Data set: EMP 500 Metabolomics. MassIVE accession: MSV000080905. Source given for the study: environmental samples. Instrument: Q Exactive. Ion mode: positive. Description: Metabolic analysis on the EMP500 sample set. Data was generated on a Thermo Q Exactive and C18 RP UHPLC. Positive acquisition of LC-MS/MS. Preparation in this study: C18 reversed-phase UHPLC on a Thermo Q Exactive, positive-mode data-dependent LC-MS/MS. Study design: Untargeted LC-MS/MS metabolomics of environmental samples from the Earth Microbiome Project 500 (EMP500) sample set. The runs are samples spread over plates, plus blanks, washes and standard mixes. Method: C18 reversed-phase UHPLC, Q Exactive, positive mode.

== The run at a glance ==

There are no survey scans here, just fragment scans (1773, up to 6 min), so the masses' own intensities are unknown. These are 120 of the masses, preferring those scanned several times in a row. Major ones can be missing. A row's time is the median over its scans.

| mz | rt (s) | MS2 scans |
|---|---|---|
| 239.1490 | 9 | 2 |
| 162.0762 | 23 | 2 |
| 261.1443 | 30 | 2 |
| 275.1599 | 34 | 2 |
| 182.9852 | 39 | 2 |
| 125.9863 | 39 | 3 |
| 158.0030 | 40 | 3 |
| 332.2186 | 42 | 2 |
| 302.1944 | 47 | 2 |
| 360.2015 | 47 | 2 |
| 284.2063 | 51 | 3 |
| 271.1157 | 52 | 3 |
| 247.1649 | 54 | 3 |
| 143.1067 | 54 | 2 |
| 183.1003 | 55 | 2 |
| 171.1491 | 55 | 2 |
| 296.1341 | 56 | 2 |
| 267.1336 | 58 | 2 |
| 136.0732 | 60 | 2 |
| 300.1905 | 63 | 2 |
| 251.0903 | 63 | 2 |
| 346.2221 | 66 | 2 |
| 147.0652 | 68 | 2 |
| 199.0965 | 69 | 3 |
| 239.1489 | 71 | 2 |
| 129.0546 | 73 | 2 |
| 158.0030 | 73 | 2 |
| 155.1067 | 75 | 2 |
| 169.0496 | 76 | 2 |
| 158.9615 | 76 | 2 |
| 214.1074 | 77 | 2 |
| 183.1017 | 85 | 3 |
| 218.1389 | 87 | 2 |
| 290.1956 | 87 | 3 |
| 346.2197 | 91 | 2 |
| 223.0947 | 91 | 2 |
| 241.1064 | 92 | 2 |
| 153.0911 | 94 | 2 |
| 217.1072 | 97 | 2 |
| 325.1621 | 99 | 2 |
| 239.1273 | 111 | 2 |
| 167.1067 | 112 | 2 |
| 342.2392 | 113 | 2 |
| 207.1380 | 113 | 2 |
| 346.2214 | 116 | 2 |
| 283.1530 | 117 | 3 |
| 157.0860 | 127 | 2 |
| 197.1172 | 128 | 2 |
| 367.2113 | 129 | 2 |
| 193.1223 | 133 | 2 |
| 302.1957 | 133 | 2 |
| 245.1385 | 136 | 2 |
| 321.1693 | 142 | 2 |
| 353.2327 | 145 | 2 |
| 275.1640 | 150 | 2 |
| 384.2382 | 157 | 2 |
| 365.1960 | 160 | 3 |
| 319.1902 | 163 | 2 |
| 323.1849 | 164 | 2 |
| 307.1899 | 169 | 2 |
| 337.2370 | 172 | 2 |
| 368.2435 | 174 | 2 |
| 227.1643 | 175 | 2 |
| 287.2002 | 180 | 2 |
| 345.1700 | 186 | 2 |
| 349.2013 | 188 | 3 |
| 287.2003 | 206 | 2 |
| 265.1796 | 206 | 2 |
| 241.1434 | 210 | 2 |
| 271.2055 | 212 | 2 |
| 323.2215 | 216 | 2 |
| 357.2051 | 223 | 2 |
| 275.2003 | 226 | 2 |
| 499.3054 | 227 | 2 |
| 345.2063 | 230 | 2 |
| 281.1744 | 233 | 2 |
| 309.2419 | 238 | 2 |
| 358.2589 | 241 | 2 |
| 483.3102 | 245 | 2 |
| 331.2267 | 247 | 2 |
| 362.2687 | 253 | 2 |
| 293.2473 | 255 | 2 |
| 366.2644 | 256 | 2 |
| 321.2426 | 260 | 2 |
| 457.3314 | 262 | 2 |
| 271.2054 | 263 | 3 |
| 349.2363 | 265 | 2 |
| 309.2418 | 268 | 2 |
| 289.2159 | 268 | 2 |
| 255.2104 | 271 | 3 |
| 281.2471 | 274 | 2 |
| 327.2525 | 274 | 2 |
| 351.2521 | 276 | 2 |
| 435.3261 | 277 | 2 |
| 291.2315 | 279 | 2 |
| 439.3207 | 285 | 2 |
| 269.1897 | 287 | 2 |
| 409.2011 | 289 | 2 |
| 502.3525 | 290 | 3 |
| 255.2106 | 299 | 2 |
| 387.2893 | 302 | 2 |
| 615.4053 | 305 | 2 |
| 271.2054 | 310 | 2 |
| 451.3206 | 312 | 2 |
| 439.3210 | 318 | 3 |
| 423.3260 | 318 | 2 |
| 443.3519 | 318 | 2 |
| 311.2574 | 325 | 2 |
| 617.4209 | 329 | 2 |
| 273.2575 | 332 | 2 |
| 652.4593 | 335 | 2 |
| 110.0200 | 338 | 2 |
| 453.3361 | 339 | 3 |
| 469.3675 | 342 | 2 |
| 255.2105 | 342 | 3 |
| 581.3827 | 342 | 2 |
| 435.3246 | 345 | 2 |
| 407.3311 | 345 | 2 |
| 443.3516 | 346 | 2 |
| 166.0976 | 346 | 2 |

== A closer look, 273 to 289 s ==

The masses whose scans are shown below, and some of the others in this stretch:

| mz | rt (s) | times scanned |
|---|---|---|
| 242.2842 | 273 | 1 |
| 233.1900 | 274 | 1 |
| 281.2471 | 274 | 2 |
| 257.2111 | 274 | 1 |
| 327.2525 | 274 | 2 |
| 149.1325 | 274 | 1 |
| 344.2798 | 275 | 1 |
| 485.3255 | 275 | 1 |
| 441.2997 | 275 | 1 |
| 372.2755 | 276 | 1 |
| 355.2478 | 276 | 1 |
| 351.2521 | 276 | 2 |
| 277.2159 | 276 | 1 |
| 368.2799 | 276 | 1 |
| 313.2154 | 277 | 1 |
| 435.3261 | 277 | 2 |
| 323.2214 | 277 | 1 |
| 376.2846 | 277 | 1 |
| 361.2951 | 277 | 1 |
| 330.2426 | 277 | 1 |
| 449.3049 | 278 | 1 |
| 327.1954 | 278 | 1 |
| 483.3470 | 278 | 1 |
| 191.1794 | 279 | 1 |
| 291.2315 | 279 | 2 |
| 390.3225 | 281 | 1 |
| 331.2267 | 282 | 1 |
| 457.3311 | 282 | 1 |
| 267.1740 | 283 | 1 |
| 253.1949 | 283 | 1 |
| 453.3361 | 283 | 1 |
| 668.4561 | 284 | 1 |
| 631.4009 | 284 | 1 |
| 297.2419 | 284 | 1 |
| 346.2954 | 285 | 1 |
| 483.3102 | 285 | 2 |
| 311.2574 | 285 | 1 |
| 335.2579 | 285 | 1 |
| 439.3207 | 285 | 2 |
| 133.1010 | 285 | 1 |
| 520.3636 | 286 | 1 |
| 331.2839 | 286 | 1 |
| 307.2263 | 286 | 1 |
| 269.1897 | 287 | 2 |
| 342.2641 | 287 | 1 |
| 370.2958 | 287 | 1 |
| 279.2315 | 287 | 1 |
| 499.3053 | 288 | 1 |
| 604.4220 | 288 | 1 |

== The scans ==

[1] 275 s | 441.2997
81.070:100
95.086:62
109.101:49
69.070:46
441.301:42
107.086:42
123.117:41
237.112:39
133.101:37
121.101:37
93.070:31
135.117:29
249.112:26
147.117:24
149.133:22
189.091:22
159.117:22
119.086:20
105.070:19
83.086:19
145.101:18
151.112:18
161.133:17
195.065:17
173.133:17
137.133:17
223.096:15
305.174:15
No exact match. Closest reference: 11-Keto-beta-boswellic acid, CC1CCC2(C)CCC3(C)C(=C2C1C)CC(=O)C1C2(C)CCC(O)C(C)(C(=O)O)C2CCC13C ([M+H]+ 471.3469), shifted by -30.0470 (-C2H6). Likely C28H40O4, observed as [M+H]+. Treat the relationship as a lead only.
Annotated peaks: m/z 441.301 C28H41O4+ precursor | m/z 189.091 C12H13O2+ | m/z 161.133 C12H17+ | m/z 149.133 C11H17+ | m/z 137.133 C10H17+ | m/z 119.086 C9H11+ | m/z 109.101 C8H13+ | m/z 107.086 C8H11+ | m/z 105.070 C8H9+ | m/z 95.086 C7H11+ | m/z 93.070 C7H9+ | m/z 83.086 C6H11+ | m/z 81.070 C6H9+ | m/z 69.070 C5H9+

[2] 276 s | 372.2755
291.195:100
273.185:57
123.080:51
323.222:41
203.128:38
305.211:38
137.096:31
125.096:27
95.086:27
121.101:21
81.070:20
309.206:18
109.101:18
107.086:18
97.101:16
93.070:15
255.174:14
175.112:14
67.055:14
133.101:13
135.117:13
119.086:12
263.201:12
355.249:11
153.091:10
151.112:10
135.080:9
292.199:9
Ion C20H38NO5+, likely [M+NH4]+ of C20H34O5; structure open. Estimated probability 0.99.
Annotated peaks: m/z 355.249 C20H35O5+ (NH3 lost) | m/z 323.222 C19H31O4+ | m/z 309.206 C18H29O4+ | m/z 305.211 C19H29O3+ | m/z 291.195 C18H27O3+ | m/z 273.185 C18H25O2+ | m/z 263.201 C17H27O2+ | m/z 255.174 C18H23O+ | m/z 203.128 C10H19O4+ | m/z 175.112 C12H15O+ | m/z 153.091 C9H13O2+ | m/z 151.112 C10H15O+ | m/z 137.096 C9H13O+ | m/z 135.080 C9H11O+ | m/z 125.096 C8H13O+ | m/z 123.080 C8H11O+ | m/z 119.086 C9H11+ | m/z 109.101 C8H13+ | m/z 107.086 C8H11+ | m/z 97.101 C7H13+ | m/z 95.086 C7H11+ | m/z 93.070 C7H9+ | m/z 81.070 C6H9+ | m/z 67.055 C5H7+

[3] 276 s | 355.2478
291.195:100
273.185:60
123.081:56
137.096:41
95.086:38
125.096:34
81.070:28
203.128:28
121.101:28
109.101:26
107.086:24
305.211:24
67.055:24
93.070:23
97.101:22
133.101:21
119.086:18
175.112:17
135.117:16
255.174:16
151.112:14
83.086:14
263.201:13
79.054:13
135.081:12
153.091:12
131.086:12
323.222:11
Elutes with scan 2, and the two masses fit one molecule, C20H34O5, as [M+NH4]+ there and [M+H]+ here. The ion is then C20H35O5+.
Annotated peaks: m/z 323.222 C19H31O4+ (CH4O lost) | m/z 305.211 C19H29O3+ | m/z 291.195 C18H27O3+ | m/z 273.185 C18H25O2+ | m/z 263.201 C17H27O2+ (C3H8O3 lost) | m/z 255.174 C18H23O+ | m/z 203.128 C10H19O4+ | m/z 175.112 C12H15O+ | m/z 153.091 C9H13O2+ | m/z 151.112 C10H15O+ | m/z 137.096 C9H13O+ | m/z 135.081 C9H11O+ | m/z 125.096 C8H13O+ | m/z 123.081 C8H11O+ | m/z 119.086 C9H11+ | m/z 109.101 C8H13+ | m/z 107.086 C8H11+ | m/z 97.101 C7H13+ | m/z 95.086 C7H11+ | m/z 93.070 C7H9+ | m/z 83.086 C6H11+ | m/z 81.070 C6H9+ | m/z 79.054 C6H7+ | m/z 67.055 C5H7+

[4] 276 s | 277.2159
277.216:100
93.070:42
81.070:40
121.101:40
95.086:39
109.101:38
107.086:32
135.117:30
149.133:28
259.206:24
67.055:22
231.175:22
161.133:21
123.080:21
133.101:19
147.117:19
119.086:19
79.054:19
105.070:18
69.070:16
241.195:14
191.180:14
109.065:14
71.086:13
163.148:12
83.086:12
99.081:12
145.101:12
The ion is C18H29O2+. Possibly formed in the source. Estimated probability 1.00.
Annotated peaks: m/z 277.216 C18H29O2+ precursor | m/z 259.206 C18H27O+ (H2O lost) | m/z 241.195 C18H25+ (2 H2O lost) | m/z 231.175 C16H23O+ (C2H6O lost) | m/z 191.180 C14H23+ (C4H6O2 lost) | m/z 163.148 C12H19+ | m/z 161.133 C12H17+ | m/z 149.133 C11H17+ | m/z 123.080 C8H11O+ | m/z 119.086 C9H11+ | m/z 109.101 C8H13+ | m/z 109.065 C7H9O+ | m/z 107.086 C8H11+ | m/z 105.070 C8H9+ | m/z 99.081 C6H11O+ | m/z 95.086 C7H11+ | m/z 93.070 C7H9+ | m/z 83.086 C6H11+ | m/z 81.070 C6H9+ | m/z 79.054 C6H7+ | m/z 71.086 C5H11+ | m/z 69.070 C5H9+ | m/z 67.055 C5H7+

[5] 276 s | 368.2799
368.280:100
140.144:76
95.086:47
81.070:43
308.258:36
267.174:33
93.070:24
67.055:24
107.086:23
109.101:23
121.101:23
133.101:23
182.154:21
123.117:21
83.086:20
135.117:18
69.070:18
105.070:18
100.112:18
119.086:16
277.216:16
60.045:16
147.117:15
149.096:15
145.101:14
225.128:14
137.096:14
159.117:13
The ion is C21H38NO4+. Estimated probability 0.92.
Annotated peaks: m/z 368.280 C21H38NO4+ precursor | m/z 308.258 C19H34NO2+ (C2H4O2 lost) | m/z 277.216 C18H29O2+ (C3H9NO2 lost) | m/z 182.154 C11H20NO+ | m/z 140.144 C9H18N+ | m/z 137.096 C9H13O+ | m/z 119.086 C9H11+ | m/z 109.101 C8H13+ | m/z 107.086 C8H11+ | m/z 105.070 C8H9+ | m/z 100.112 C6H14N+ | m/z 95.086 C7H11+ | m/z 93.070 C7H9+ | m/z 83.086 C6H11+ | m/z 81.070 C6H9+ | m/z 69.070 C5H9+ | m/z 67.055 C5H7+ | m/z 60.045 C2H6NO+

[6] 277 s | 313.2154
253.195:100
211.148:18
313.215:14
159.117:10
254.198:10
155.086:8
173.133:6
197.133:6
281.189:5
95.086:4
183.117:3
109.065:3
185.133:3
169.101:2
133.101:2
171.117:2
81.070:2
The ion is C21H29O2+. Estimated probability 1.00. Class: Prenol lipids.
Annotated peaks: m/z 313.215 C21H29O2+ precursor | m/z 281.189 C20H25O+ (CH4O lost) | m/z 253.195 C19H25+ (C2H4O2 lost) | m/z 211.148 C16H19+ | m/z 197.133 C15H17+ | m/z 155.086 C12H11+

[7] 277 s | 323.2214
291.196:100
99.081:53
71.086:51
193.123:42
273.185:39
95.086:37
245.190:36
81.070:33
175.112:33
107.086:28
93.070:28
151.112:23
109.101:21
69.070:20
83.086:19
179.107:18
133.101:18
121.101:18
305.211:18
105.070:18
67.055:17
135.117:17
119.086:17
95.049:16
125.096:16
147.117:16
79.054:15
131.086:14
The ion is C19H31O4+. Estimated probability 1.00.
Annotated peaks: m/z 305.211 C19H29O3+ (H2O lost) | m/z 291.196 C18H27O3+ (CH4O lost) | m/z 273.185 C18H25O2+ | m/z 245.190 C17H25O+ (C2H6O3 lost) | m/z 193.123 C12H17O2+ | m/z 179.107 C11H15O2+ | m/z 175.112 C12H15O+ | m/z 151.112 C10H15O+ | m/z 125.096 C8H13O+ | m/z 119.086 C9H11+ | m/z 109.101 C8H13+ | m/z 107.086 C8H11+ | m/z 105.070 C8H9+ | m/z 99.081 C6H11O+ | m/z 95.086 C7H11+ | m/z 95.049 C6H7O+ | m/z 93.070 C7H9+ | m/z 83.086 C6H11+ | m/z 81.070 C6H9+ | m/z 79.054 C6H7+ | m/z 71.086 C5H11+ | m/z 69.070 C5H9+ | m/z 67.055 C5H7+

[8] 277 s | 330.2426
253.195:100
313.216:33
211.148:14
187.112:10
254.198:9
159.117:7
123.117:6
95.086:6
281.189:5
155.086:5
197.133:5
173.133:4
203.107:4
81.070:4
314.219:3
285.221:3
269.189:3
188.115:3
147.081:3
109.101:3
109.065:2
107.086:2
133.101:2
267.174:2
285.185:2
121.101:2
Best ion formula, uncertain: C21H32NO2+. This ion alone may not settle the call. Estimated probability 0.90.
Annotated peaks: m/z 313.216 C21H29O2+ (NH3 lost) | m/z 281.189 C20H25O+ | m/z 253.195 C19H25+ (C2H7NO2 lost) | m/z 211.148 C16H19+ | m/z 203.107 C13H15O2+ | m/z 197.133 C15H17+ | m/z 187.112 C13H15O+ | m/z 155.086 C12H11+ | m/z 95.086 C7H11+

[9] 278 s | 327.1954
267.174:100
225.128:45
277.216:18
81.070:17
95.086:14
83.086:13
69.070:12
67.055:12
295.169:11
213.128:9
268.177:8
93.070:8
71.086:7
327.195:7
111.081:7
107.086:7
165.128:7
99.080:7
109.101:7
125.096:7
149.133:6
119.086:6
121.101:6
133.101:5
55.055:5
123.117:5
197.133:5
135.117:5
The ion is C21H27O3+. Estimated probability 0.98.
Annotated peaks: m/z 327.195 C21H27O3+ precursor | m/z 295.169 C20H23O2+ (CH4O lost) | m/z 267.174 C19H23O+ (C2H4O2 lost) | m/z 225.128 C16H17O+ | m/z 213.128 C15H17O+ | m/z 197.133 C15H17+ | m/z 165.128 C11H17O+ | m/z 149.133 C11H17+ | m/z 125.096 C8H13O+ | m/z 119.086 C9H11+ | m/z 111.081 C7H11O+ | m/z 109.101 C8H13+ | m/z 107.086 C8H11+ | m/z 99.080 C6H11O+ | m/z 95.086 C7H11+ | m/z 93.070 C7H9+ | m/z 83.086 C6H11+ | m/z 81.070 C6H9+ | m/z 71.086 C5H11+ | m/z 69.070 C5H9+ | m/z 67.055 C5H7+ | m/z 55.055 C4H7+

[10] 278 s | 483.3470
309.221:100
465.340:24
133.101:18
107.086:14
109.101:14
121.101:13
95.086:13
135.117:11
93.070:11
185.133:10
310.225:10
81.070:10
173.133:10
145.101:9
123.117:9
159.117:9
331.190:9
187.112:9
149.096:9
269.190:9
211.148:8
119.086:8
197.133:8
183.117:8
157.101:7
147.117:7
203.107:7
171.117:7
The ion is C31H47O4+. Estimated probability 1.00.
Annotated peaks: m/z 331.190 C20H27O4+ | m/z 309.221 C22H29O+ | m/z 269.190 C19H25O+ | m/z 211.148 C16H19+ | m/z 203.107 C13H15O2+ | m/z 197.133 C15H17+ | m/z 187.112 C13H15O+ | m/z 185.133 C14H17+ | m/z 183.117 C14H15+ | m/z 171.117 C13H15+ | m/z 157.101 C12H13+ | m/z 119.086 C9H11+ | m/z 109.101 C8H13+ | m/z 107.086 C8H11+ | m/z 95.086 C7H11+ | m/z 93.070 C7H9+ | m/z 81.070 C6H9+

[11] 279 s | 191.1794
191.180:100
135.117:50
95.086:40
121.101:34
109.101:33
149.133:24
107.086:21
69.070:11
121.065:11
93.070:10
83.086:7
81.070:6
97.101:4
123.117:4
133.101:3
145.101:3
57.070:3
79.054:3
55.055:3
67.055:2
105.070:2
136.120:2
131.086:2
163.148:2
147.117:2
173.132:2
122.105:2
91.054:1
The ion is C14H23+. Estimated probability 1.00.
Annotated peaks: m/z 191.180 C14H23+ precursor | m/z 149.133 C11H17+ (C3H6 lost) | m/z 109.101 C8H13+ (C6H10 lost) | m/z 107.086 C8H11+ (C6H12 lost) | m/z 105.070 C8H9+ (C6H14 lost) | m/z 97.101 C7H13+ (C7H10 lost) | m/z 95.086 C7H11+ (C7H12 lost) | m/z 93.070 C7H9+ (C7H14 lost) | m/z 83.086 C6H11+ | m/z 81.070 C6H9+ | m/z 79.054 C6H7+ | m/z 69.070 C5H9+ | m/z 67.055 C5H7+ | m/z 57.070 C4H9+ | m/z 55.055 C4H7+

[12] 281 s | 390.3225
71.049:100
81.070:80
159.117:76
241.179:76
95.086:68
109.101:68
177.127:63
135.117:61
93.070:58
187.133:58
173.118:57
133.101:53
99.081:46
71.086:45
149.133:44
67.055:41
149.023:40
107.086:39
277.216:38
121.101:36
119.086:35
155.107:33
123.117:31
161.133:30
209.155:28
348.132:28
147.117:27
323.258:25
Ion C21H44NO5+, likely [M+NH4]+ of C21H40O5; structure open. Estimated probability 0.91. Class: Fatty Acyls.
Annotated peaks: m/z 323.258 C20H35O3+ | m/z 277.216 C18H29O2+ | m/z 209.155 C13H21O2+ | m/z 187.133 C10H19O3+ | m/z 177.127 C12H17O+ | m/z 161.133 C12H17+ | m/z 155.107 C9H15O2+ | m/z 149.133 C11H17+ | m/z 119.086 C9H11+ | m/z 109.101 C8H13+ | m/z 107.086 C8H11+ | m/z 99.081 C6H11O+ | m/z 95.086 C7H11+ | m/z 93.070 C7H9+ | m/z 81.070 C6H9+ | m/z 71.086 C5H11+ | m/z 71.049 C4H7O+ | m/z 67.055 C5H7+

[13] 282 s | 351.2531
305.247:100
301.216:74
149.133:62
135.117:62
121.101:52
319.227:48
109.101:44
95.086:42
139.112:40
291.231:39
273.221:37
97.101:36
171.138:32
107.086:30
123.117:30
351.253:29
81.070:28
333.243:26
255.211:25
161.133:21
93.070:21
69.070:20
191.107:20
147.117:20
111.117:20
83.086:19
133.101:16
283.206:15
The ion is C21H35O4+. Estimated probability 1.00.
Annotated peaks: m/z 351.253 C21H35O4+ precursor | m/z 333.243 C21H33O3+ (H2O lost) | m/z 319.227 C20H31O3+ (CH4O lost) | m/z 305.247 C20H33O2+ (CH2O2 lost) | m/z 301.216 C20H29O2+ | m/z 291.231 C19H31O2+ (C2H4O2 lost) | m/z 283.206 C20H27O+ | m/z 273.221 C19H29O+ (C2H6O3 lost) | m/z 255.211 C19H27+ | m/z 191.107 C12H15O2+ | m/z 171.138 C10H19O2+ | m/z 161.133 C12H17+ | m/z 149.133 C11H17+ | m/z 139.112 C9H15O+ | m/z 111.117 C8H15+ | m/z 109.101 C8H13+ | m/z 107.086 C8H11+ | m/z 97.101 C7H13+ | m/z 95.086 C7H11+ | m/z 93.070 C7H9+ | m/z 83.086 C6H11+ | m/z 81.070 C6H9+ | m/z 69.070 C5H9+
Chance of each structure for C21H34O4 [M+H]+: C=C1CCC2C(C)(C(=O)O)CCCC2(C)C1CCC(C)CC(=O)OC 7% | C=C1CCC2C(C)(C(=O)OC)CCCC2(C)C1CCC(C)CC(=O)O 6% | something else 87%

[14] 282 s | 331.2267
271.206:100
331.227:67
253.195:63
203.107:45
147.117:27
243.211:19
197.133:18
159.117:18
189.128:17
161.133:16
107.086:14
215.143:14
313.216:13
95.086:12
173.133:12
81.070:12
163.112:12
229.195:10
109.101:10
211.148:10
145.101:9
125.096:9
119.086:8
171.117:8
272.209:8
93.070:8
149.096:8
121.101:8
The ion is C21H31O3+. Estimated probability 1.00. Class: Prenol lipids.
Annotated peaks: m/z 331.227 C21H31O3+ precursor | m/z 313.216 C21H29O2+ (H2O lost) | m/z 271.206 C19H27O+ (C2H4O2 lost) | m/z 253.195 C19H25+ (C2H6O3 lost) | m/z 243.211 C18H27+ (C3H4O3 lost) | m/z 229.195 C17H25+ | m/z 215.143 C15H19O+ | m/z 211.148 C16H19+ | m/z 203.107 C13H15O2+ | m/z 197.133 C15H17+ | m/z 189.128 C13H17O+ | m/z 171.117 C13H15+ | m/z 163.112 C11H15O+ | m/z 161.133 C12H17+ | m/z 125.096 C8H13O+ | m/z 119.086 C9H11+ | m/z 109.101 C8H13+ | m/z 107.086 C8H11+ | m/z 95.086 C7H11+ | m/z 93.070 C7H9+ | m/z 81.070 C6H9+

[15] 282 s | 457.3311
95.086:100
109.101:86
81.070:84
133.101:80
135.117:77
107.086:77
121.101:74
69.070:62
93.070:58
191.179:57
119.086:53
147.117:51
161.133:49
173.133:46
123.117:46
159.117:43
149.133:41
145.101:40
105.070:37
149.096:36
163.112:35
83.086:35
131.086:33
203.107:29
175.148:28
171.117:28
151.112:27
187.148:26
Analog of Ergosterol peroxide (CC(C)C(C)C=CC(C)C1CCC2C1(C)CCC1C23C=CC2(CC(O)CCC12C)OO3); mass difference +27.9949, +CO. So [M+H]+ of C29H44O4. The scaffold is a hypothesis.
Annotated peaks: m/z 203.107 C13H15O2+ | m/z 187.148 C14H19+ | m/z 175.148 C13H19+ | m/z 171.117 C13H15+ | m/z 163.112 C11H15O+ | m/z 161.133 C12H17+ | m/z 151.112 C10H15O+ | m/z 149.133 C11H17+ | m/z 119.086 C9H11+ | m/z 109.101 C8H13+ | m/z 107.086 C8H11+ | m/z 105.070 C8H9+ | m/z 95.086 C7H11+ | m/z 93.070 C7H9+ | m/z 83.086 C6H11+ | m/z 81.070 C6H9+ | m/z 69.070 C5H9+

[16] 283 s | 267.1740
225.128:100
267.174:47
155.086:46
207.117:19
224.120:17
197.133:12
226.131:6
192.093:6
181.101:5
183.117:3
The ion is C19H23O+. Estimated probability 1.00.
Annotated peaks: m/z 267.174 C19H23O+ precursor | m/z 225.128 C16H17O+ (C3H6 lost) | m/z 224.120 C16H16O+• | m/z 207.117 C16H15+ (C3H8O lost) | m/z 197.133 C15H17+ (C4H6O lost) | m/z 181.101 C14H13+ (C5H10O lost) | m/z 155.086 C12H11+

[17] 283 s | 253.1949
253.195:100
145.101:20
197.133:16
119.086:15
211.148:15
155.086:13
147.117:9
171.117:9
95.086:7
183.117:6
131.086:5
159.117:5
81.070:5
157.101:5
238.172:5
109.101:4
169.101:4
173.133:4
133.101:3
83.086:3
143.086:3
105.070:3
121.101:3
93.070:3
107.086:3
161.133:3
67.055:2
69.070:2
The ion is C19H25+. Estimated probability 1.00.
Annotated peaks: m/z 253.195 C19H25+ precursor | m/z 238.172 C18H22+• | m/z 211.148 C16H19+ (C3H6 lost) | m/z 197.133 C15H17+ (C4H8 lost) | m/z 183.117 C14H15+ (C5H10 lost) | m/z 171.117 C13H15+ (C6H10 lost) | m/z 169.101 C13H13+ (C6H12 lost) | m/z 161.133 C12H17+ (C7H8 lost) | m/z 157.101 C12H13+ (C7H12 lost) | m/z 155.086 C12H11+ (C7H14 lost) | m/z 143.086 C11H11+ | m/z 119.086 C9H11+ | m/z 109.101 C8H13+ | m/z 107.086 C8H11+ | m/z 105.070 C8H9+ | m/z 95.086 C7H11+ | m/z 93.070 C7H9+ | m/z 83.086 C6H11+ | m/z 81.070 C6H9+ | m/z 69.070 C5H9+ | m/z 67.055 C5H7+
Chance of each structure: CC12CCC(O)CC1=CCC1C2CCC23CC2=CCC13 as [M+H-H2O]+ 10% | Dehydroepiandrosterone, CC12CCC3C(CC=C4CC(O)CCC43C)C1CCC2=O as [M+H-2H2O]+ 8% | CC12C=CCC1C1C(O)C=C3CC(O)CCC3(C)C1CC2 as [M+H-2H2O]+ (in silico) 3% | something else 79%

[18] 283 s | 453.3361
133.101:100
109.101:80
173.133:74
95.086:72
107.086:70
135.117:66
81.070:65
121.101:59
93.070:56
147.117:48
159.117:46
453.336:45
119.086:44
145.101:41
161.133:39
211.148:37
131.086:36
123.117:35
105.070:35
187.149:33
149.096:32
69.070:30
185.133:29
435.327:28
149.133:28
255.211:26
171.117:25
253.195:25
The ion is C30H45O3+. Estimated probability 1.00.
Annotated peaks: m/z 453.336 C30H45O3+ precursor | m/z 435.327 C30H43O2+ (H2O lost) | m/z 255.211 C19H27+ | m/z 253.195 C19H25+ | m/z 211.148 C16H19+ | m/z 187.149 C14H19+ | m/z 185.133 C14H17+ | m/z 171.117 C13H15+ | m/z 161.133 C12H17+ | m/z 149.133 C11H17+ | m/z 119.086 C9H11+ | m/z 109.101 C8H13+ | m/z 107.086 C8H11+ | m/z 105.070 C8H9+ | m/z 95.086 C7H11+ | m/z 93.070 C7H9+ | m/z 81.070 C6H9+ | m/z 69.070 C5H9+

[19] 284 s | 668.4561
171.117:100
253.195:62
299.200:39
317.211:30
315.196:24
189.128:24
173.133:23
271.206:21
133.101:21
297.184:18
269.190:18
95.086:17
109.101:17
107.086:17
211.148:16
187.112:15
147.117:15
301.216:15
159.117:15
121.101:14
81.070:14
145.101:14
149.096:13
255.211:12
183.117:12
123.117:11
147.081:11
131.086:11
Ion C40H62NO7+, likely [M+NH4]+ of C40H58O7; structure open. Estimated probability 0.93.
Annotated peaks: m/z 317.211 C20H29O3+ | m/z 315.196 C20H27O3+ | m/z 301.216 C20H29O2+ | m/z 299.200 C20H27O2+ | m/z 297.184 C20H25O2+ | m/z 271.206 C19H27O+ | m/z 269.190 C19H25O+ | m/z 255.211 C19H27+ | m/z 253.195 C19H25+ | m/z 211.148 C16H19+ | m/z 189.128 C13H17O+ | m/z 187.112 C13H15O+ | m/z 183.117 C14H15+ | m/z 171.117 C13H15+ | m/z 147.081 C10H11O+ | m/z 109.101 C8H13+ | m/z 107.086 C8H11+ | m/z 95.086 C7H11+ | m/z 81.070 C6H9+

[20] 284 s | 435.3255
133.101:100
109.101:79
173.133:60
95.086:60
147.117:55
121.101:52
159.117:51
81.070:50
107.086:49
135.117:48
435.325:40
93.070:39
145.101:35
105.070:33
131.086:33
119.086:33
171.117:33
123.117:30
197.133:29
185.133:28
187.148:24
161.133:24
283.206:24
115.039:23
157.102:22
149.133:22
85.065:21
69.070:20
The ion is C30H43O2+. Estimated probability 1.00.
Annotated peaks: m/z 435.325 C30H43O2+ precursor | m/z 283.206 C20H27O+ | m/z 197.133 C15H17+ | m/z 187.148 C14H19+ | m/z 185.133 C14H17+ | m/z 171.117 C13H15+ | m/z 161.133 C12H17+ | m/z 157.102 C12H13+ | m/z 149.133 C11H17+ | m/z 119.086 C9H11+ | m/z 109.101 C8H13+ | m/z 107.086 C8H11+ | m/z 105.070 C8H9+ | m/z 95.086 C7H11+ | m/z 93.070 C7H9+ | m/z 85.065 C5H9O+ | m/z 81.070 C6H9+ | m/z 69.070 C5H9+

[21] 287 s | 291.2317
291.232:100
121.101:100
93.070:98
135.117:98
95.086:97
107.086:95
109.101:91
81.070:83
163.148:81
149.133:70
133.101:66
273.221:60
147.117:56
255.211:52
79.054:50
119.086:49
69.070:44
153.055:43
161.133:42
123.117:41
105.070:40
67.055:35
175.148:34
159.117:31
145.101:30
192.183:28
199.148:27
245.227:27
The ion is C19H31O2+. Estimated probability 1.00. Class: Fatty Acyls.
Annotated peaks: m/z 291.232 C19H31O2+ precursor | m/z 273.221 C19H29O+ (H2O lost) | m/z 255.211 C19H27+ (2 H2O lost) | m/z 245.227 C18H29+ (CH2O2 lost) | m/z 175.148 C13H19+ | m/z 163.148 C12H19+ | m/z 161.133 C12H17+ | m/z 149.133 C11H17+ | m/z 119.086 C9H11+ | m/z 109.101 C8H13+ | m/z 107.086 C8H11+ | m/z 105.070 C8H9+ | m/z 95.086 C7H11+ | m/z 93.070 C7H9+ | m/z 81.070 C6H9+ | m/z 79.054 C6H7+ | m/z 69.070 C5H9+ | m/z 67.055 C5H7+

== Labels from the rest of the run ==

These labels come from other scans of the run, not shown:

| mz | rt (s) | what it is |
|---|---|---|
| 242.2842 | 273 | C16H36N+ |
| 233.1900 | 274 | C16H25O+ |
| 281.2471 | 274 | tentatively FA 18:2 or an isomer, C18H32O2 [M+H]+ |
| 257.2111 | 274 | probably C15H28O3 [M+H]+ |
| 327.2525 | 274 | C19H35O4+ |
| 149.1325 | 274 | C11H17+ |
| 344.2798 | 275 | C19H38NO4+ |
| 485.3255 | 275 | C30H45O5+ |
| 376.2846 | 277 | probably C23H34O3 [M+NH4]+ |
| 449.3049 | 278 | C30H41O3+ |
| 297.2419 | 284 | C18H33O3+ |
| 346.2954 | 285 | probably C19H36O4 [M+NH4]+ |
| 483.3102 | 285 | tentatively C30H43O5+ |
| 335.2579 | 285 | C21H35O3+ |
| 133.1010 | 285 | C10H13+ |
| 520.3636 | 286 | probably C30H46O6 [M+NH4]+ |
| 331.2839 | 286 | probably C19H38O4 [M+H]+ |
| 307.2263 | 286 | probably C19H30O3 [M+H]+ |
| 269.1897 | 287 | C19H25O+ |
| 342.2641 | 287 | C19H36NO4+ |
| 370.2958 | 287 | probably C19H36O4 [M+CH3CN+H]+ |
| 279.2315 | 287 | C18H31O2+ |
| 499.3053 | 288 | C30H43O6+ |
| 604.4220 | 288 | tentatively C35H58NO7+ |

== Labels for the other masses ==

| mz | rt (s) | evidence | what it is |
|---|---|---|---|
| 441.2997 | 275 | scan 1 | probably C28H40O4 [M+H]+ |
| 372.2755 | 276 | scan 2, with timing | probably [M+NH4]+ of the molecule that gives 355.2478 (C20H34O5) |
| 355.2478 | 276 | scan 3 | probably C20H34O5 [M+H]+ |
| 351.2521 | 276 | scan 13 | C21H35O4+ |
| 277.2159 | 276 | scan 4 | C18H29O2+ |
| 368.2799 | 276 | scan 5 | C21H38NO4+ |
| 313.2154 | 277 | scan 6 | C21H29O2+ |
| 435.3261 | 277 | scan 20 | C30H43O2+ |
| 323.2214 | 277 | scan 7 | C19H31O4+ |
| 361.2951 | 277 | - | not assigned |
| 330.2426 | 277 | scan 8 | tentatively C21H32NO2+ |
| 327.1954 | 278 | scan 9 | C21H27O3+ |
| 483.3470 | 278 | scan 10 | C31H47O4+ |
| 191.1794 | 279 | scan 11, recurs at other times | C14H23+ (perhaps background, or a peak's tail) |
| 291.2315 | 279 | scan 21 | C19H31O2+ |
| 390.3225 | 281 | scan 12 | probably C21H40O5 [M+NH4]+ |
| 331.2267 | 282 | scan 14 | C21H31O3+ |
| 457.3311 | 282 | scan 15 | probably C29H44O4 [M+H]+ |
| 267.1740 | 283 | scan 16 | C19H23O+ |
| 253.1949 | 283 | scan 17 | C19H25+ |
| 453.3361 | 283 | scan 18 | C30H45O3+ |
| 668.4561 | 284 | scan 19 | probably C40H58O7 [M+NH4]+ |
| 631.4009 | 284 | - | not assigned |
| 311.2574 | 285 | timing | probably [M+H-H2O]+ of the molecule that gives 346.2954 (C19H36O4) |
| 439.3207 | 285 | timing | probably [M+H-H2O]+ of the molecule that gives 457.3311 (C29H44O4) |

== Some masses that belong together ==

- At 276 s, 2 masses probably come from one molecule, C20H34O5: 355.2478 [M+H]+ and 372.2755 [M+NH4]+.
- At 282 s, 2 masses probably come from one molecule, C29H44O4: 457.3311 [M+H]+ and 439.3207 [M+H-H2O]+.
- At 285 s, 2 masses probably come from one molecule, C19H36O4: 346.2954 [M+NH4]+ and 311.2574 [M+H-H2O]+.